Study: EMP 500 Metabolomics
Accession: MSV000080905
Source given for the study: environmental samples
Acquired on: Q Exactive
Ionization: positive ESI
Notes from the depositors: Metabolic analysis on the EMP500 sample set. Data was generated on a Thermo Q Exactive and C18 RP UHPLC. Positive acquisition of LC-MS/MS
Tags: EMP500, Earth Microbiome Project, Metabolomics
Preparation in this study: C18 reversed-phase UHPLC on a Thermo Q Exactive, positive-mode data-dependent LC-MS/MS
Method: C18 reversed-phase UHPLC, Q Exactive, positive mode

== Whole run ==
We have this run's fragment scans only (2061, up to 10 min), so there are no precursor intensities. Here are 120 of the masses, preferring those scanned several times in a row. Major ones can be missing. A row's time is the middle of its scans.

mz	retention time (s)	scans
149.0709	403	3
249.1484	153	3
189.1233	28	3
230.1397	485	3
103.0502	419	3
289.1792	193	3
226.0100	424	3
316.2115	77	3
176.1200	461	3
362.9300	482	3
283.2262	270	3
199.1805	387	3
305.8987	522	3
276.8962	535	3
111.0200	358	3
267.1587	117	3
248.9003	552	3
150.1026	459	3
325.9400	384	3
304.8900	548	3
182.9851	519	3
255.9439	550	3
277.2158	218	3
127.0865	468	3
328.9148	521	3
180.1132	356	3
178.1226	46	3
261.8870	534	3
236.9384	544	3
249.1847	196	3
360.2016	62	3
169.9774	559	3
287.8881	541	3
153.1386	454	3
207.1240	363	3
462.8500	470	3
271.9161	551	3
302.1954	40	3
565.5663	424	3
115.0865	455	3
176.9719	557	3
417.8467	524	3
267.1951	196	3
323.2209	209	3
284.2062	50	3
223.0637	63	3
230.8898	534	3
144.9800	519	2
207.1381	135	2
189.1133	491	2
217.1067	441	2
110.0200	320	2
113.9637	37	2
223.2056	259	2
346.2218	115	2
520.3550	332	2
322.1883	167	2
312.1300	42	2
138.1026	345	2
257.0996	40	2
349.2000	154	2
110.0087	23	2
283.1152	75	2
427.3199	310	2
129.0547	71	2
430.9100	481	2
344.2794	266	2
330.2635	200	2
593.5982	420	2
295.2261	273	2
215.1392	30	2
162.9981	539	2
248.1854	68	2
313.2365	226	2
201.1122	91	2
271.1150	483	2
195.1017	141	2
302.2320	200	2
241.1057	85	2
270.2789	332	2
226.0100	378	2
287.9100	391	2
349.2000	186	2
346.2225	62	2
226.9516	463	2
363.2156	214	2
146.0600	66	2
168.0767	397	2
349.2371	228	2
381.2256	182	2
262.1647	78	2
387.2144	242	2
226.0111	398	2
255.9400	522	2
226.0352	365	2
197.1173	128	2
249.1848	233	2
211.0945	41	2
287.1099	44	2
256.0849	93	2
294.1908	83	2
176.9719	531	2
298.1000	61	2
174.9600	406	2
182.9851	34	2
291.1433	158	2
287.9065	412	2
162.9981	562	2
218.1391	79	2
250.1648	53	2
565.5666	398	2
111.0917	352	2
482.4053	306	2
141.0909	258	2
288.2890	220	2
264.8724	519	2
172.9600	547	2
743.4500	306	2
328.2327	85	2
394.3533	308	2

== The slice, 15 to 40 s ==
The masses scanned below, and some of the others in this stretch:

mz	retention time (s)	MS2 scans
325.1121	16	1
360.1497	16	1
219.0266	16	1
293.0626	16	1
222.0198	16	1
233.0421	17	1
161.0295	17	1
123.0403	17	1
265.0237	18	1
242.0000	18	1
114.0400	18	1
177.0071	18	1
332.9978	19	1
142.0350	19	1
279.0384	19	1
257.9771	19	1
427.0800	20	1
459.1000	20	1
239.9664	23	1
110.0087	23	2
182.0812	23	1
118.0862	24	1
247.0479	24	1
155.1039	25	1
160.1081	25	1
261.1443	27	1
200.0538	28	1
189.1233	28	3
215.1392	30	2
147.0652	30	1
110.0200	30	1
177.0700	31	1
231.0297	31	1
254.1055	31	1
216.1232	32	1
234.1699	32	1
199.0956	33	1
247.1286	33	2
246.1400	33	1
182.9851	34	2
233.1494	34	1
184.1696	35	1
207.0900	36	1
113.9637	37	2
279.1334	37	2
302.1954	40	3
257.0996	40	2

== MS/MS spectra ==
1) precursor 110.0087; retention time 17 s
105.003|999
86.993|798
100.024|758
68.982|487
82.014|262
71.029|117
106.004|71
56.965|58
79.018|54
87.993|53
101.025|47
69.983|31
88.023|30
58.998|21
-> Probably not a sample metabolite as such: magnesium adduct ion, MgC3H4NO2+. (p = 0.97)

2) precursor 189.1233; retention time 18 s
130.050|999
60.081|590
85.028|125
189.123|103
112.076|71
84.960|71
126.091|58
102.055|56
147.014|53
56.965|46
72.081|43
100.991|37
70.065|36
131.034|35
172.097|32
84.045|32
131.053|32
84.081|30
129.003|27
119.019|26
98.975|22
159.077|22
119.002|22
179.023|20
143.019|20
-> Composition C8H17N2O3+; not identified further. (p = 1.00).
Peaks: 189.123: precursor; 130.050: C5H8NO3+ (loss of C3H9N); 126.091: C7H12NO+ (loss of CH5NO2); 112.076: C6H10NO+ (loss of C2H7NO2); 102.055: C4H8NO2+ (loss of C4H9NO); 85.028: C4H5O2+; 72.081: C4H10N+; 60.081: C3H10N+
Possible structures for C8H16N2O3 [M+H]+ (probability): DIBOA tetrahexose, C[N+](C)(C)C(CCC(N)=O)C(=O)[O-]: 23%; (3-carboxy-2-formamidopropyl)-trimethylazanium, C[N+](C)(C)CC(CC(=O)[O-])NC=O: 4%; not listed: 73%

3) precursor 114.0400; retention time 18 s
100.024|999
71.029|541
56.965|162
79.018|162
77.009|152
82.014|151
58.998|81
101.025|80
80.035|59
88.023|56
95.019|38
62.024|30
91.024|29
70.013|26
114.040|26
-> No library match. No formula scored well. Mass differences fit CH4O to 82.014.

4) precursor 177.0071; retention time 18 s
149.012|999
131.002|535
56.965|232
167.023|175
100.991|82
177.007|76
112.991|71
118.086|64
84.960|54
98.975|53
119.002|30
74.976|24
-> Probably not a sample metabolite as such: calcium adduct ion, CaC4H9O5+. (p = 0.97)

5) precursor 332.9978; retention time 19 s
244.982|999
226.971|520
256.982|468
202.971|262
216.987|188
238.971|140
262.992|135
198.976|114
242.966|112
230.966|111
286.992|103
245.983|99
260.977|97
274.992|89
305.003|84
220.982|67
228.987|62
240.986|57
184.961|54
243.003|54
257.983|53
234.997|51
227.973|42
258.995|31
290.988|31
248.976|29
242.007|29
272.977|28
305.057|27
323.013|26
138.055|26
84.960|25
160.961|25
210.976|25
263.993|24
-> Likely inorganic or metal-containing ion. (p = 0.80)

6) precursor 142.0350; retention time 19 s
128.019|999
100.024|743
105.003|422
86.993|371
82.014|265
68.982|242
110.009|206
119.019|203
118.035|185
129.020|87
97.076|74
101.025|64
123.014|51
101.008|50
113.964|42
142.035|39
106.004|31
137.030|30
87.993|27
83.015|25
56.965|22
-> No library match. No formula scored well. Mass differences fit CH4O to 110.009, C2H2O to 100.024, C2H4O2 to 82.014.

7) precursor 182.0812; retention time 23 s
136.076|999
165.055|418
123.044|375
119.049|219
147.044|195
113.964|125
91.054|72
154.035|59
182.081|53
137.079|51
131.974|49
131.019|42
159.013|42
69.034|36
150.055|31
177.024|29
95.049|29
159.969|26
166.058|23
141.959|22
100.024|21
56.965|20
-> [M+H]+, C9H11NO3, NC(Cc1ccc(O)cc1)C(=O)O, Tyrosine [level 2]. Class: Organic acids and derivatives > Carboxylic acids and derivatives.
Peaks: 182.081: precursor; 165.055: C9H9O3+ (loss of NH3); 147.044: C9H7O2+ (loss of H2O + NH3); 136.076: C8H10NO+ (loss of CH2O2); 123.044: C7H7O2+ (loss of C2H5NO); 119.049: C8H7O+ (loss of CH5NO2); 95.049: C6H7O+ (loss of C3H5NO2); 91.054: C7H7+ (loss of C2H5NO3)

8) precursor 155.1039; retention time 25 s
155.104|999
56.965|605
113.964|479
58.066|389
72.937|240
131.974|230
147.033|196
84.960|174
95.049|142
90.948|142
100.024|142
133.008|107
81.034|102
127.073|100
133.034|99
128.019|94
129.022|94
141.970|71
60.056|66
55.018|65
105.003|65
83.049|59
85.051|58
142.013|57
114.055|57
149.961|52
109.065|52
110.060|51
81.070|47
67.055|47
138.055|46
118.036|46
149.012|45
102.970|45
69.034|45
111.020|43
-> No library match. No formula scored well. Mass differences fit C2H4 to 127.073. Low-mass fragments fit 83.049 C5H7O+, 81.070 C6H9+.

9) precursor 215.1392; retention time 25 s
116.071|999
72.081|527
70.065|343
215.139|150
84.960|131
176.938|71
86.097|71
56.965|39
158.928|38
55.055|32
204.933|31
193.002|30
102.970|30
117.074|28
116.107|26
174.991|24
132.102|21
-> [M+H]+ of C10H18N2O3. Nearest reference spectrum Valylproline, CC(C)C(N)C(=O)N1CCCC1C(=O)O; the fit is partial, so an isomer is as likely.
Peaks: 215.139: precursor; 116.071: C5H10NO2+ (loss of C5H9NO); 86.097: C5H12N+; 72.081: C4H10N+; 70.065: C4H8N+; 55.055: C4H7+

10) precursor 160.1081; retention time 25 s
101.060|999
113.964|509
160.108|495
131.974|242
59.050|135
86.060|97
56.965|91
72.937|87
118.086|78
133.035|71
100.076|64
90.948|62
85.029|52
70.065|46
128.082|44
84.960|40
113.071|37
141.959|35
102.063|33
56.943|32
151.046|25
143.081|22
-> Likely formula C6H13N3O2 ([M+H]+, ion C6H14N3O2+). (p = 0.98). Likely class: Carboxylic acids and derivatives.
Peaks: 160.108: precursor; 128.082: C5H10N3O+ (loss of CH4O); 118.086: C5H12NO2+ (loss of CH2N2); 101.060: C5H9O2+ (loss of CH5N3); 100.076: C5H10NO+ (loss of CH4N2O); 86.060: C4H8NO+ (loss of C2H6N2O); 85.029: C4H5O2+ (loss of C2H9N3); 70.065: C4H8N+ (loss of C2H6N2O2); 59.050: C3H7O+
Possible structures for C6H13N3O2 [M+H]+ (probability): Guanidinobutyric acid methyl ester, COC(=O)CCCNC(=N)N: 35%; not listed: 65%

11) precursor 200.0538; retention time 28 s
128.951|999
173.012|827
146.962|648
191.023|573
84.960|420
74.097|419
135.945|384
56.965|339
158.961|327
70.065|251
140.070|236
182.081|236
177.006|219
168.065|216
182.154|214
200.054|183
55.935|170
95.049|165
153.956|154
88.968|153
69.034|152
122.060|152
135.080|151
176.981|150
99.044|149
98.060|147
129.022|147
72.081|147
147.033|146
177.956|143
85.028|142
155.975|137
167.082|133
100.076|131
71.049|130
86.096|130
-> Composition C7H7N5NaO+; not identified further. This ion alone may not settle the call. Much of the strong signal is not assigned to this ion.

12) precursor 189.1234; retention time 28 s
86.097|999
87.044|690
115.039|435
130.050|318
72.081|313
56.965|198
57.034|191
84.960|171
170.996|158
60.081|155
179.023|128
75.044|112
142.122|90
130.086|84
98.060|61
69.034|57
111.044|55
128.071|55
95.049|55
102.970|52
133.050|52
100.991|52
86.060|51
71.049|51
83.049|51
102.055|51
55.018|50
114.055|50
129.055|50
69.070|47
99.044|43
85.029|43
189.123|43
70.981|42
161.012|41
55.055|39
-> Likely formula C8H16N2O3 ([M+H]+, ion C8H17N2O3+). (p = 0.82).
Peaks: 189.123: precursor; 130.086: C6H12NO2+ (loss of C2H5NO); 130.050: C5H8NO3+ (loss of C3H9N); 129.055: C6H9O3+ (loss of C2H8N2); 128.071: C6H10NO2+ (loss of C2H7NO); 115.039: C5H7O3+ (loss of C3H10N2); 114.055: C5H8NO2+ (loss of C3H9NO); 111.044: C6H7O2+; 102.055: C4H8NO2+ (loss of C4H9NO); 99.044: C5H7O2+ (loss of C3H10N2O); 98.060: C5H8NO+ (loss of C3H9NO2); 95.049: C6H7O+; 87.044: C4H7O2+; 86.097: C5H12N+; 86.060: C4H8NO+; 85.029: C4H5O2+; 83.049: C5H7O+; 75.044: C3H7O2+; 72.081: C4H10N+; 71.049: C4H7O+; 69.070: C5H9+; 69.034: C4H5O+; 60.081: C3H10N+; 57.034: C3H5O+; 55.018: C3H3O+

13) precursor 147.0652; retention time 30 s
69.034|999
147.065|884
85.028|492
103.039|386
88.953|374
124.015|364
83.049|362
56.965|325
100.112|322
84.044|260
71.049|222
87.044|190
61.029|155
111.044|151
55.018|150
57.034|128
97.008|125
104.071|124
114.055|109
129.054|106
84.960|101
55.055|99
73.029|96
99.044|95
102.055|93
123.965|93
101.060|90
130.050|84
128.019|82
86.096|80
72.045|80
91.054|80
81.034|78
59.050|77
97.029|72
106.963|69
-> Composition C6H11O4+; not identified further. (p = 1.00).
Peaks: 147.065: precursor; 129.054: C6H9O3+ (loss of H2O); 111.044: C6H7O2+ (loss of 2 H2O); 103.039: C4H7O3+ (loss of C2H4O); 101.060: C5H9O2+ (loss of CH2O2); 99.044: C5H7O2+ (loss of CH4O2); 97.029: C5H5O2+; 87.044: C4H7O2+ (loss of C2H4O2); 85.028: C4H5O2+ (loss of C2H6O2); 83.049: C5H7O+ (loss of CH2O2 + H2O); 81.034: C5H5O+; 73.029: C3H5O2+ (loss of C3H6O2); 71.049: C4H7O+ (loss of C2H4O3); 69.034: C4H5O+ (loss of C2H6O3); 61.029: C2H5O2+ (loss of C4H6O2); 59.050: C3H7O+ (loss of C3H4O3); 57.034: C3H5O+ (loss of C3H6O3); 55.055: C4H7+ (loss of C2H4O4); 55.018: C3H3O+ (loss of C3H8O3)

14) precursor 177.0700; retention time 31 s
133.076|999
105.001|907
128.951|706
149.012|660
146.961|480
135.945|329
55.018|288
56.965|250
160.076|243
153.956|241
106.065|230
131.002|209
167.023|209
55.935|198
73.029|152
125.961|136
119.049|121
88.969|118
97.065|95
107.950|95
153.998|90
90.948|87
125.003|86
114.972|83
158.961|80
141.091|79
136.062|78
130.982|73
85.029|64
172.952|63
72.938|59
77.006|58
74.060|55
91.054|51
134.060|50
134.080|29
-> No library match. No formula scored well. Low-mass fragments fit 85.029 C4H5O2+, 74.060 C3H8NO+, 73.029 C3H5O2+, 55.018 C3H3O+.

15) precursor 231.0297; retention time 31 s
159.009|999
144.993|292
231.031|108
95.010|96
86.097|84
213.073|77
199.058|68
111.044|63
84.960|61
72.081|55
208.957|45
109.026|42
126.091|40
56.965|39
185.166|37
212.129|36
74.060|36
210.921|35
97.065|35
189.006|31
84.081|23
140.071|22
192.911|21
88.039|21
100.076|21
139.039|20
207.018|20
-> Likely formula C7H12O5S ([M+Na]+, ion C7H12NaO5S+). This ion alone may not settle the call. (p = 0.91).
Peaks: 231.031: precursor; 199.058: C7H12NaO5+ (loss of S); 159.009: C4H8NaO3S+ (loss of C3H4O2); 144.993: C3H6NaO3S+ (loss of C4H6O2); 111.044: C6H7O2+; 109.026: C4H6NaO2+; 95.010: C3H4NaO2+

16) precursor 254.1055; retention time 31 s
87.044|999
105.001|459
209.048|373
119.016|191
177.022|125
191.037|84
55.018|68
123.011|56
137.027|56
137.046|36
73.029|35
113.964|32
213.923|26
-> Likely formula C9H16O5S ([M+NH4]+, ion C9H20NO5S+). (p = 0.99).
Peaks: 209.048: C7H13O5S+ (loss of C2H7N); 191.037: C7H11O4S+; 177.022: C6H9O4S+; 137.027: C4H9O3S+; 123.011: C3H7O3S+; 119.016: C4H7O2S+; 105.001: C3H5O2S+; 87.044: C4H7O2+; 55.018: C3H3O+
Possible structures for C9H16O5S [M+NH4]+ (probability): CCOC(=O)CCS(=O)CCC(=O)OC (in silico): 13%; not listed: 87%

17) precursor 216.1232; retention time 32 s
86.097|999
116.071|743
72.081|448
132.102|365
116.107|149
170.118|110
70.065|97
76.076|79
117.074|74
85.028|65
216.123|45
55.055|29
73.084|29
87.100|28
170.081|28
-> Likely formula C10H17NO4 ([M+H]+, ion C10H18NO4+). (p = 0.93). Likely class: Carboxylic acids and derivatives.
Peaks: 216.123: precursor; 170.118: C9H16NO2+ (loss of CH2O2); 132.102: C6H14NO2+ (loss of C4H4O2); 116.107: C6H14NO+; 116.071: C5H10NO2+; 86.097: C5H12N+; 85.028: C4H5O2+; 76.076: C3H10NO+; 72.081: C4H10N+; 70.065: C4H8N+
Possible structures for C10H17NO4 [M+H]+ (probability): 4-methyl-2-(4-oxobutanoylamino)pentanoic acid, CC(C)CC(NC(=O)CCC=O)C(=O)O: 26%; CCC(C)C(NC(=O)CCC=O)C(=O)O (in silico): 11%; not listed: 63%

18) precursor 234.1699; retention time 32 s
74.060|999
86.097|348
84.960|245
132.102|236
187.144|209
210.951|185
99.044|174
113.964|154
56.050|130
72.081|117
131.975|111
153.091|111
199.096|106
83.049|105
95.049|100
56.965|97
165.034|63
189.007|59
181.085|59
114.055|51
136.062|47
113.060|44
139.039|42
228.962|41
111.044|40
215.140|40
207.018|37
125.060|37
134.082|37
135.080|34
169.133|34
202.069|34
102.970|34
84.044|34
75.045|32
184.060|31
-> Composition C11H24NO4+; not identified further. (p = 0.93).
Peaks: 153.091: C9H13O2+; 132.102: C6H14NO2+; 114.055: C5H8NO2+; 113.060: C6H9O2+; 111.044: C6H7O2+; 99.044: C5H7O2+; 95.049: C6H7O+; 86.097: C5H12N+; 83.049: C5H7O+; 74.060: C3H8NO+; 72.081: C4H10N+; 56.050: C3H6N+

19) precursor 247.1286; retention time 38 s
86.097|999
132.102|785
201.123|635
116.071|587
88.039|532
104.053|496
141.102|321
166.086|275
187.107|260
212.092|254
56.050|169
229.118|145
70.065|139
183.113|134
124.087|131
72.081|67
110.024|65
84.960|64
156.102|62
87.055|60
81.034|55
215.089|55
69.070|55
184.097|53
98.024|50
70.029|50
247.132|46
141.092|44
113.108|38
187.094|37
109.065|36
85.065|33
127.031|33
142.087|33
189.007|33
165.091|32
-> [M+H]+ of C10H18N2O5; a weak lead is Asp-Ile, CCC(C)C(NC(=O)C(N)CC(=O)O)C(=O)O or something close to it. (p = 0.62). Likely class: Carboxylic acids and derivatives.
Peaks: 247.132: precursor; 229.118: C10H17N2O4+ (loss of H2O); 212.092: C10H14NO4+ (loss of H2O + NH3); 201.123: C9H17N2O3+ (loss of CH2O2); 187.107: C8H15N2O3+ (loss of C2H4O2); 184.097: C9H14NO3+ (loss of CH5NO2); 183.113: C9H15N2O2+ (loss of CH2O2 + H2O); 166.086: C9H12NO2+; 156.102: C8H14NO2+ (loss of C2H5NO3); 141.102: C7H13N2O+; 132.102: C6H14NO2+; 116.071: C5H10NO2+; 110.024: C5H4NO2+; 98.024: C4H4NO2+; 88.039: C3H6NO2+; 87.055: C3H7N2O+; 86.097: C5H12N+; 81.034: C5H5O+; 72.081: C4H10N+; 70.065: C4H8N+; 70.029: C3H4NO+; 69.070: C5H9+; 56.050: C3H6N+

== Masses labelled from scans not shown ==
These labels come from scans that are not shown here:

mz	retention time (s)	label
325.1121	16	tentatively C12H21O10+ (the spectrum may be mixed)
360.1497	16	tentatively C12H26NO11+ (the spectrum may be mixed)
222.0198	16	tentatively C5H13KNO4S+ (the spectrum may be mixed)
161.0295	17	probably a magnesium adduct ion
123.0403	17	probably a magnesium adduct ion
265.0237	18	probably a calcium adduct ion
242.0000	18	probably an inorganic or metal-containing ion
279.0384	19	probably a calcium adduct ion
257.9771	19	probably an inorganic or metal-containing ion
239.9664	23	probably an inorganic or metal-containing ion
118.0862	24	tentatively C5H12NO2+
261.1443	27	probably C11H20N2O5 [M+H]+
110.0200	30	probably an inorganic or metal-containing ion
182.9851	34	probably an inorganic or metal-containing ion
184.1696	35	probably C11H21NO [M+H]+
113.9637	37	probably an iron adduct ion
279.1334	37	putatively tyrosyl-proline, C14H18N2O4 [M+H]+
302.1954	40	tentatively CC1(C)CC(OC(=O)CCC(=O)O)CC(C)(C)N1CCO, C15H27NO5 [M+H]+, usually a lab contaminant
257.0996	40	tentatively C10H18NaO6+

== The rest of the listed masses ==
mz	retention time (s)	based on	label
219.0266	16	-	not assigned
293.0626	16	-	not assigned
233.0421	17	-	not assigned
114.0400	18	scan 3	not assigned
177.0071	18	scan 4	probably a calcium adduct ion
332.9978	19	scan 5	probably an inorganic or metal-containing ion
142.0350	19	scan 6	not assigned
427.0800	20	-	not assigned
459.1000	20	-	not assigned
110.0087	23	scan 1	probably a magnesium adduct ion
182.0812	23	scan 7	putatively Tyrosine, C9H11NO3 [M+H]+
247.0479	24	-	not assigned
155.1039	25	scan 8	not assigned
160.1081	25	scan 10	probably C6H13N3O2 [M+H]+
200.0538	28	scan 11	probably C7H7N5NaO+ (the spectrum may be mixed)
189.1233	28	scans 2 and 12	probably C8H16N2O3 [M+H]+
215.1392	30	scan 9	tentatively Valylproline or an isomer, C10H18N2O3 [M+H]+
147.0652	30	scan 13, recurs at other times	C6H11O4+ (perhaps background, or a peak's tail)
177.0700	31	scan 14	not assigned
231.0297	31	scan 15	probably C7H12O5S [M+Na]+
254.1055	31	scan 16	probably C9H16O5S [M+NH4]+
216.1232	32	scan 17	probably C10H17NO4 [M+H]+
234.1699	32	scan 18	C11H24NO4+
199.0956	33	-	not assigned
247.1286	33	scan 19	tentatively Asp-Ile or an isomer, C10H18N2O5 [M+H]+
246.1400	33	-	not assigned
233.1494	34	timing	probably [M+NH4]+ of the molecule that gives 216.1232 (C10H17NO4)
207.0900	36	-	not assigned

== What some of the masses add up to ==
- At 32 s, 2 masses probably come from one molecule, C10H17NO4: 216.1232 [M+H]+ and 233.1494 [M+NH4]+.